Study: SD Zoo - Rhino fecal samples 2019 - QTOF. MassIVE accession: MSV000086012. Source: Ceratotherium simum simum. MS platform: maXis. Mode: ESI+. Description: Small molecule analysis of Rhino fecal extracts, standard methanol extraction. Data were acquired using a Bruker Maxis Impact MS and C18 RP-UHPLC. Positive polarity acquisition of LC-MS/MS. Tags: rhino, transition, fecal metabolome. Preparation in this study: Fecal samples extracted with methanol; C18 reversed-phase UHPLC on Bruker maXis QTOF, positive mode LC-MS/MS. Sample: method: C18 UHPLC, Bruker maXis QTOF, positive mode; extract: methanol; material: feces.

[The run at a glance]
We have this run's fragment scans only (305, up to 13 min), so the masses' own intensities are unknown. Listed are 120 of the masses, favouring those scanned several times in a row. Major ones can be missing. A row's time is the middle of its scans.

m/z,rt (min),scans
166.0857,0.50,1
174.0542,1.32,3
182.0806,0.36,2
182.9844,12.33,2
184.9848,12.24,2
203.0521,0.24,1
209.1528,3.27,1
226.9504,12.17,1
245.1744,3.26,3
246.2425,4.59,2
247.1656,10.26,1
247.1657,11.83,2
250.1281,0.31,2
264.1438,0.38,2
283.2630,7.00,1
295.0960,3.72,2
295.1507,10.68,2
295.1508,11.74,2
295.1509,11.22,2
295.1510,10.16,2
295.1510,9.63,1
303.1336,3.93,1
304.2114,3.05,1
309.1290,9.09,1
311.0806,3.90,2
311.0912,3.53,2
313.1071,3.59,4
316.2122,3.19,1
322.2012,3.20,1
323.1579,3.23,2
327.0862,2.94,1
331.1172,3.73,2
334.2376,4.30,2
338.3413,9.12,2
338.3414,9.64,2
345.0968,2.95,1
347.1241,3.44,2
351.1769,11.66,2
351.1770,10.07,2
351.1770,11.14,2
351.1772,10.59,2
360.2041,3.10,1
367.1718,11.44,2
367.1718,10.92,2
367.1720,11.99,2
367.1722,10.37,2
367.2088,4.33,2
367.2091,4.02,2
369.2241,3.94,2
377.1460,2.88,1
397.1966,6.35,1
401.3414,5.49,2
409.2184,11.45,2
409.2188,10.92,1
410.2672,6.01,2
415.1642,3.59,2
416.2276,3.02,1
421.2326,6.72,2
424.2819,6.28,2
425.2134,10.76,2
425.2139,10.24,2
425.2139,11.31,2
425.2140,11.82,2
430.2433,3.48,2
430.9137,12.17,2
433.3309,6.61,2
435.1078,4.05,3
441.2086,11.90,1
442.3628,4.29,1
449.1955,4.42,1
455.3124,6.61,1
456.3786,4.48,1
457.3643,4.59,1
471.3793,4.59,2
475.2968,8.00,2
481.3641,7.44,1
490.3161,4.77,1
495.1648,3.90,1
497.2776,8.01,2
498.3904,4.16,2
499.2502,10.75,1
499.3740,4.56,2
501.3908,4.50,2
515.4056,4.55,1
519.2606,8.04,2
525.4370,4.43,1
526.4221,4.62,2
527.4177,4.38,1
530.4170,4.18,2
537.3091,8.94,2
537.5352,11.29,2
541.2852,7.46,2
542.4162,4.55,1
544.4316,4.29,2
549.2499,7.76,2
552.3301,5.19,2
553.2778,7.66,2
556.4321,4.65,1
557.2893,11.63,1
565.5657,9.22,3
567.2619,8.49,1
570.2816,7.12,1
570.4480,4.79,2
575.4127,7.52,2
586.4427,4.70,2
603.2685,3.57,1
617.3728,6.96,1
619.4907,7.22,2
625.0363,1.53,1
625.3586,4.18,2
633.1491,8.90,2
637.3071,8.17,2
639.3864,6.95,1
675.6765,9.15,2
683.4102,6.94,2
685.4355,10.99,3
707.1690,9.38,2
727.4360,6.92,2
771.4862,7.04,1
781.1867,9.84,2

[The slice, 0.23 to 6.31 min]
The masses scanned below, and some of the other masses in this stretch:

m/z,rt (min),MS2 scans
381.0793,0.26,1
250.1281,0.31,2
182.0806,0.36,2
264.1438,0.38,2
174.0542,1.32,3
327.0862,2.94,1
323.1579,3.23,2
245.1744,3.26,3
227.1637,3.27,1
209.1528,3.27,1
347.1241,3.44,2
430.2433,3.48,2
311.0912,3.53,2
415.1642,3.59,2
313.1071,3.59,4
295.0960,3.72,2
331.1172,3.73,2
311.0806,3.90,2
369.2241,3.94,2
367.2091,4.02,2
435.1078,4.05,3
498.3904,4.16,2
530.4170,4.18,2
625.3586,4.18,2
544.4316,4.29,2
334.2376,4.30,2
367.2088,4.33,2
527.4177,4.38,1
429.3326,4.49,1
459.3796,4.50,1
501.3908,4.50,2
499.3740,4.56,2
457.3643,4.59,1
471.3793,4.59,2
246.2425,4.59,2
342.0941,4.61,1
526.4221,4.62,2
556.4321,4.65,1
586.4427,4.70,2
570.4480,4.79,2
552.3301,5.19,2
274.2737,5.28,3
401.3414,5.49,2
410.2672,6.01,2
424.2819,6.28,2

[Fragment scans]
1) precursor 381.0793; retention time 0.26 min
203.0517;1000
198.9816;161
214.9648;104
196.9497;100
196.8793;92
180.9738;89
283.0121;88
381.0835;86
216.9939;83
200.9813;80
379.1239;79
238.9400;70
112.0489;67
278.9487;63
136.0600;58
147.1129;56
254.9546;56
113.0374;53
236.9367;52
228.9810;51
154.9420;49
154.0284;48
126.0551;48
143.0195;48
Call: Reads as inorganic or metal-containing ion. This scan alone may not settle the call.

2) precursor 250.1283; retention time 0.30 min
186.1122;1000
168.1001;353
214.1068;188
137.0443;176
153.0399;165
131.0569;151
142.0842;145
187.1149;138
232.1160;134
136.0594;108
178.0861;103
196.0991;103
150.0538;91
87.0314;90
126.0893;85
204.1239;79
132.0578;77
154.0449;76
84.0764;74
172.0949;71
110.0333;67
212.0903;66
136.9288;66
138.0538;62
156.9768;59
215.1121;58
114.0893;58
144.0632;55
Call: Likely formula C10H19NO6 ([M+H]+, ion C10H20NO6+).
Peaks:
  114.0893: C6H12NO+
  126.0893: C7H12NO+
  136.0594: C4H10NO4+
  137.0443: C4H9O5+
  138.0538: C7H8NO2+
  142.0842: C7H12NO2+
  150.0538: C8H8NO2+
  168.1001: C9H14NO2+
  172.0949: C8H14NO3+
  178.0861: C10H12NO2+
  186.1122: C9H16NO3+
  214.1068: C10H16NO4+
  232.1160: C10H18NO5+

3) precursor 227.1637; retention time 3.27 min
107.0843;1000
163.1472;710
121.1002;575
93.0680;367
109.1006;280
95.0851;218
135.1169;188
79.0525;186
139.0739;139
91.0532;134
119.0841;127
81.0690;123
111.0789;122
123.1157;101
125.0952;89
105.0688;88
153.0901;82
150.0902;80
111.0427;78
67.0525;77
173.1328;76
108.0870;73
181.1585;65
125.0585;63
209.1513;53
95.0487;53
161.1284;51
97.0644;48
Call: The ion is C13H23O3+.
Peaks:
  67.0525: C5H7+
  79.0525: C6H7+
  81.0690: C6H9+
  91.0532: C7H7+
  93.0680: C7H9+
  95.0487: C6H7O+
  95.0851: C7H11+
  97.0644: C6H9O+
  105.0688: C8H9+
  107.0843: C8H11+
  109.1006: C8H13+
  111.0427: C6H7O2+
  111.0789: C7H11O+
  119.0841: C9H11+
  121.1002: C9H13+
  123.1157: C9H15+
  125.0585: C7H9O2+
  125.0952: C8H13O+
  135.1169: C10H15+
  139.0739: C8H11O2+
  153.0901: C9H13O2+
  163.1472: C12H19+
  173.1328: C13H17+
  181.1585: C12H21O+
  209.1513: C13H21O2+

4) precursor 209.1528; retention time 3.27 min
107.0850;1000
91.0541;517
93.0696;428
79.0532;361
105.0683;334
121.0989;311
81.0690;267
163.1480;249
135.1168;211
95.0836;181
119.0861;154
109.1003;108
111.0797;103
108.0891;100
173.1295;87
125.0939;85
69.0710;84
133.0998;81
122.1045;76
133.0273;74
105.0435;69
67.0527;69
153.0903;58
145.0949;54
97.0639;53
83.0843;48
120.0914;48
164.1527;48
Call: The ion is C13H21O2+.
Peaks:
  67.0527: C5H7+
  79.0532: C6H7+
  81.0690: C6H9+
  83.0843: C6H11+
  91.0541: C7H7+
  93.0696: C7H9+
  95.0836: C7H11+
  97.0639: C6H9O+
  105.0683: C8H9+
  107.0850: C8H11+
  109.1003: C8H13+
  111.0797: C7H11O+
  133.0998: C10H13+
  135.1168: C10H15+
  153.0903: C9H13O2+
  163.1480: C12H19+

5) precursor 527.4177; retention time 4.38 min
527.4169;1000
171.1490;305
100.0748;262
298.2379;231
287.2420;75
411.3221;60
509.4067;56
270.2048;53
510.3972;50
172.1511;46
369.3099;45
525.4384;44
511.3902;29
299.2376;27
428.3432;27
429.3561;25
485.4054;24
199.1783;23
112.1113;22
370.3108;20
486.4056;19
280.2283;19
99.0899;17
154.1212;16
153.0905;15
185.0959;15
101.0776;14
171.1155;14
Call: Likely formula C28H54N4O5 ([M+H]+, ion C28H55N4O5+). Class: Fatty Acyls.
Peaks:
  99.0899: C5H11N2+
  100.0748: C5H10NO+
  112.1113: C7H14N+
  153.0905: C9H13O2+
  154.1212: C9H16NO+
  171.1155: C13H15+
  171.1490: C9H19N2O+
  185.0959: C13H13O+
  199.1783: C11H23N2O+
  270.2048: C15H28NO3+
  287.2420: C14H31N4O2+
  298.2379: C17H32NO3+
  428.3432: C23H46N3O4+
  485.4054: C26H53N4O4+
  509.4067: C28H53N4O4+
  527.4169: precursor

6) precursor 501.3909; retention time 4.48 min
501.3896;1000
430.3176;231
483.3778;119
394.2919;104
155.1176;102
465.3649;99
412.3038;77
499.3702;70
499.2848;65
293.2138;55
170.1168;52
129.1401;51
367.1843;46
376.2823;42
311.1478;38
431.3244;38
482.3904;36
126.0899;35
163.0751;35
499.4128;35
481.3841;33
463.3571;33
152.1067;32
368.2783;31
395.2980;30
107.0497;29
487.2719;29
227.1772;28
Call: Neutral losses: H2O to 483.3778, HF to 481.3841. By mass alone: 155.1176 C8H15N2O+, 152.1067 C9H14NO+, 107.0497 C7H7O+. Formula: undetermined. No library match.

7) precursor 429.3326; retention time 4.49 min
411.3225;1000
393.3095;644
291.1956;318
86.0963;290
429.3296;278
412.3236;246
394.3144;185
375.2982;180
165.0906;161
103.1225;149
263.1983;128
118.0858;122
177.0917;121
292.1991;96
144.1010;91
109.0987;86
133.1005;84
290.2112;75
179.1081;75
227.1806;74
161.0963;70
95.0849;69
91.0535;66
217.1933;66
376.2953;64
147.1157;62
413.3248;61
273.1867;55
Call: Likely formula C23H44N2O5 ([M+H]+, ion C23H45N2O5+).

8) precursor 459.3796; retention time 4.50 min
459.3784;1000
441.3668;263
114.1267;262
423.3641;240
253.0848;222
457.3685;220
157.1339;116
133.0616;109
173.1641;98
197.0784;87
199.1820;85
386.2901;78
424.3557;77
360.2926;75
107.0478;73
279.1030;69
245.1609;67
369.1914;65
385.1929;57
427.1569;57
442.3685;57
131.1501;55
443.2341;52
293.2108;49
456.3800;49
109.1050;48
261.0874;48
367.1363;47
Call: Neutral losses: H2O to 441.3668. By mass alone: 114.1267 C7H16N+. Formula: undetermined. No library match.

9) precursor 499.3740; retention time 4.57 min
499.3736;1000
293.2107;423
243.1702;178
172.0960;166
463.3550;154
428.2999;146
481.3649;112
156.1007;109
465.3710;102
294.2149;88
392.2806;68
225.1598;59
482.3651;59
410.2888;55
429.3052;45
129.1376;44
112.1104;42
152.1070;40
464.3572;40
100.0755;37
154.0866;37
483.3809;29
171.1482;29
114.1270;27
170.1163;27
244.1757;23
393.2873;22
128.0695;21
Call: Ion formula probably C27H51N2O6+.
Peaks:
  100.0755: C5H10NO+
  112.1104: C7H14N+
  114.1270: C7H16N+
  128.0695: C6H10NO2+
  129.1376: C7H17N2+
  152.1070: C9H14NO+
  154.0866: C8H12NO2+
  156.1007: C8H14NO2+
  170.1163: C9H16NO2+
  171.1482: C9H19N2O+
  172.0960: C8H14NO3+
  225.1598: C12H21N2O2+
  243.1702: C12H23N2O3+
  293.2107: C18H29O3+
  410.2888: C23H40NO5+
  428.2999: C23H42NO6+
  499.3736: precursor

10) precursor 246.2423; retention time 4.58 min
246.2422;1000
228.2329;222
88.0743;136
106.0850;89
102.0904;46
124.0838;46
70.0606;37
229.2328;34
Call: The ion is C14H32NO2+. This scan alone may not settle the call.

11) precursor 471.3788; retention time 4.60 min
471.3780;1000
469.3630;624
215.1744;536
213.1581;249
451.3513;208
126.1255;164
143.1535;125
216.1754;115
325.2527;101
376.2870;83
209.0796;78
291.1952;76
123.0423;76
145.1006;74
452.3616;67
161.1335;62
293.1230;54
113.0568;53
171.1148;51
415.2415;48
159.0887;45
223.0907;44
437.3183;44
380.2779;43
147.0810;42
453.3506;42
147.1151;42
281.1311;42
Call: Tentative formulas, best first: C26H51N2O5+ 0.51. Assuming C26H51N2O5+: fragment formulas: 325.2527 C23H33O+, 215.1744 C11H23N2O2+, 213.1581 C11H21N2O2+, 209.0796 C11H13O4+, 171.1148 C13H15+, 147.1151 C11H15+, 145.1006 C11H13+, 143.1535 C8H19N2+. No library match.

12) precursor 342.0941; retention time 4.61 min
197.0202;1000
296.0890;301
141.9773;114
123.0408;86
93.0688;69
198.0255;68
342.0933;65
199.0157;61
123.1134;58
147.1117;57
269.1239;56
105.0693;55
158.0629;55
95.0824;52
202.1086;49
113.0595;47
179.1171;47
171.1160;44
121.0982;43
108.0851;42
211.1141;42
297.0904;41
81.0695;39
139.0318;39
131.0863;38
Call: Likely formula C14H19N3O3S2 ([M+H]+, ion C14H20N3O3S2+).
Peaks:
  93.0688: C7H9+
  105.0693: C8H9+
  113.0595: C6H9O2+
  141.9773: C5H4NS2+
  147.1117: C6H15N2O2+
  158.0629: C7H12NOS+
  171.1160: C13H15+
  179.1171: C10H15N2O+
  197.0202: C8H9N2S2+
  199.0157: C7H7N2O3S+
  211.1141: C12H19OS+
  296.0890: C13H18N3OS2+
  342.0933: precursor
Possible structures for C14H19N3O3S2 [M+H]+ (probability):
  11% CCc1nc(C2=NC(C(=O)NC(C(=O)O)C(C)C)CS2)cs1 (in silico)
  89% not listed

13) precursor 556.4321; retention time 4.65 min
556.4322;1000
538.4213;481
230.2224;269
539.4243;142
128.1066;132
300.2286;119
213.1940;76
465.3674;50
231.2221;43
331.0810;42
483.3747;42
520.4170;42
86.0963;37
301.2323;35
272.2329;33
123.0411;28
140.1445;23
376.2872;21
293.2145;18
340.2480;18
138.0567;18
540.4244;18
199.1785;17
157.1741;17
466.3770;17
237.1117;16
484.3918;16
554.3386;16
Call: Likely formula C30H57N3O6 ([M+H]+, ion C30H58N3O6+).
Peaks:
  86.0963: C5H12N+
  128.1066: C7H14NO+
  213.1940: C12H25N2O+
  465.3674: C27H49N2O4+
  483.3747: C27H51N2O5+
  538.4213: C30H56N3O5+
  556.4322: precursor

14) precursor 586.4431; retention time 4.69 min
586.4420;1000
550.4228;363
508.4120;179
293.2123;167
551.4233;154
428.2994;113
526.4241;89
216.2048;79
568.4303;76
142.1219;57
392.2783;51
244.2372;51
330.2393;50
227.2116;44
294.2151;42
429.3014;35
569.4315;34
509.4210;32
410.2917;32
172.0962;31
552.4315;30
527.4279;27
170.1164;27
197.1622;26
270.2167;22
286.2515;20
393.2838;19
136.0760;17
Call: Ion formula probably C31H60N3O7+.
Peaks:
  136.0760: C8H10NO+
  142.1219: C8H16NO+
  170.1164: C9H16NO2+
  172.0962: C8H14NO3+
  197.1622: C11H21N2O+
  216.2048: C11H26N3O+
  227.2116: C13H27N2O+
  244.2372: C13H30N3O+
  270.2167: C14H28N3O2+
  286.2515: C20H32N+
  428.2994: C23H42NO6+
  568.4303: C31H58N3O6+
  586.4420: precursor

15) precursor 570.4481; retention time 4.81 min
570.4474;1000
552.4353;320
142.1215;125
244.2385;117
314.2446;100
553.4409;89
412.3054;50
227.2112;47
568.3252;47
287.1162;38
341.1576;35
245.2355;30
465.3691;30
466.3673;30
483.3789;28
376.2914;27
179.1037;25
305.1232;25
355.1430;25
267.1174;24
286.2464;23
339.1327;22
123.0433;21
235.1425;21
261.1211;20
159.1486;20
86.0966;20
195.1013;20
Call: Ion formula probably C31H60N3O6+.
Peaks:
  86.0966: C5H12N+
  142.1215: C8H16NO+
  159.1486: C8H19N2O+
  195.1013: C11H15O3+
  227.2112: C13H27N2O+
  235.1425: C13H19N2O2+
  261.1211: C14H17N2O3+
  286.2464: C15H32N3O2+
  412.3054: C23H42NO5+
  552.4353: C31H58N3O5+
  570.4474: precursor

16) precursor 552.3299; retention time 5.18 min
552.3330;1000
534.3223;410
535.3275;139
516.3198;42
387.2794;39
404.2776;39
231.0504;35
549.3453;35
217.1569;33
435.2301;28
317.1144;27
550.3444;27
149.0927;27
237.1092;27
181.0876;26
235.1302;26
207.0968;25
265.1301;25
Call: Ion formula probably C33H46NO6+. This scan alone may not settle the call.
Peaks:
  217.1569: C15H21O+
  235.1302: C14H19O3+
  237.1092: C13H17O4+
  404.2776: C24H38NO4+
  435.2301: C31H31O2+
  534.3223: C33H44NO5+
  552.3330: precursor

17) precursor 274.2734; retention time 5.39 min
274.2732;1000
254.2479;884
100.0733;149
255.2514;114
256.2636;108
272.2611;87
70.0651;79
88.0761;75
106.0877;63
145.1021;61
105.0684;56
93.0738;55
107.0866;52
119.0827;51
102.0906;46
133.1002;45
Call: The ion is C16H36NO2+.

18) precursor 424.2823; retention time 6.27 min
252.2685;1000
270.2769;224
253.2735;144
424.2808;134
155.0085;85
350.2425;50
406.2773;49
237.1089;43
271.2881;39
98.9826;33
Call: Likely the lipid LPE O-15:1 (C20H42NO6P, [M+H]+).
Peaks:
  155.0085: C3H8O5P+
  252.2685: C17H34N+
  270.2769: C17H36NO+
  350.2425: C17H37NO4P+
  424.2808: precursor

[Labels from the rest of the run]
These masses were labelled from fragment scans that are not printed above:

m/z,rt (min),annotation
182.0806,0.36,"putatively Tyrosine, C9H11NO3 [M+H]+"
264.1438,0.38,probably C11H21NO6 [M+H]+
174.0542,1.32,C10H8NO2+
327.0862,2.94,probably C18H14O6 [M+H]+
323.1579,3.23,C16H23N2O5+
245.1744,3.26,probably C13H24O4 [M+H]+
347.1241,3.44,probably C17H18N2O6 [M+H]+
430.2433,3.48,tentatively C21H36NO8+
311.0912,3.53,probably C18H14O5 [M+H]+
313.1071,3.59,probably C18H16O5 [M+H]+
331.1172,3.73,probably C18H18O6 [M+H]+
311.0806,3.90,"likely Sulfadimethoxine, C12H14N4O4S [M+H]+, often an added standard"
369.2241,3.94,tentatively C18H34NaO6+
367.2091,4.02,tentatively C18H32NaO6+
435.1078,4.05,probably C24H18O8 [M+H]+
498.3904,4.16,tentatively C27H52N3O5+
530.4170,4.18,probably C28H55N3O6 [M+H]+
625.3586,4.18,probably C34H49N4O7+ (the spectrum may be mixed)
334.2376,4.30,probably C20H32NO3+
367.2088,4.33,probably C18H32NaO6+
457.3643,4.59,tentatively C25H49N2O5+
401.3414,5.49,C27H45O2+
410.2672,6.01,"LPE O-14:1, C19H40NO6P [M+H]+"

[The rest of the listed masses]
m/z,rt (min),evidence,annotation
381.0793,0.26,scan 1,probably an inorganic or metal-containing ion
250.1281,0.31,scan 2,probably C10H19NO6 [M+H]+
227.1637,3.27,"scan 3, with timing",probably [M+H-H2O]+ of the molecule that gives 245.1744 (C13H24O4)
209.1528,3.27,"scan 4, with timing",probably [M+H-2H2O]+ of the molecule that gives 245.1744 (C13H24O4)
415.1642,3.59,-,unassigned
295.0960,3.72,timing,probably [M+H-2H2O]+ of the molecule that gives 331.1172 (C18H18O6)
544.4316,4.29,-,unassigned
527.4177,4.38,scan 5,probably C28H54N4O5 [M+H]+
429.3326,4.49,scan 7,probably C23H44N2O5 [M+H]+
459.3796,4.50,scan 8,unassigned
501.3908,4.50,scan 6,unassigned
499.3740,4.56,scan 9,tentatively C27H51N2O6+
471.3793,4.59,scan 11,unassigned
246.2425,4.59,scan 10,probably C14H32NO2+
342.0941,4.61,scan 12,probably C14H19N3O3S2 [M+H]+
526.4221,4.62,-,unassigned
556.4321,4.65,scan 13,probably C30H57N3O6 [M+H]+
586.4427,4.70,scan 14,tentatively C31H60N3O7+
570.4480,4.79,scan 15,tentatively C31H60N3O6+
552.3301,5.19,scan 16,tentatively C33H46NO6+
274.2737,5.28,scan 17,probably C16H36NO2+
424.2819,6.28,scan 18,"likely LPE O-15:1, C20H42NO6P [M+H]+"

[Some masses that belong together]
- At 3.26 min, 3 masses probably come from one molecule, C13H24O4: 245.1744 [M+H]+, 227.1637 [M+H-H2O]+ and 209.1528 [M+H-2H2O]+.
- At 3.73 min, 2 masses probably come from one molecule, C18H18O6: 331.1172 [M+H]+ and 295.0960 [M+H-2H2O]+.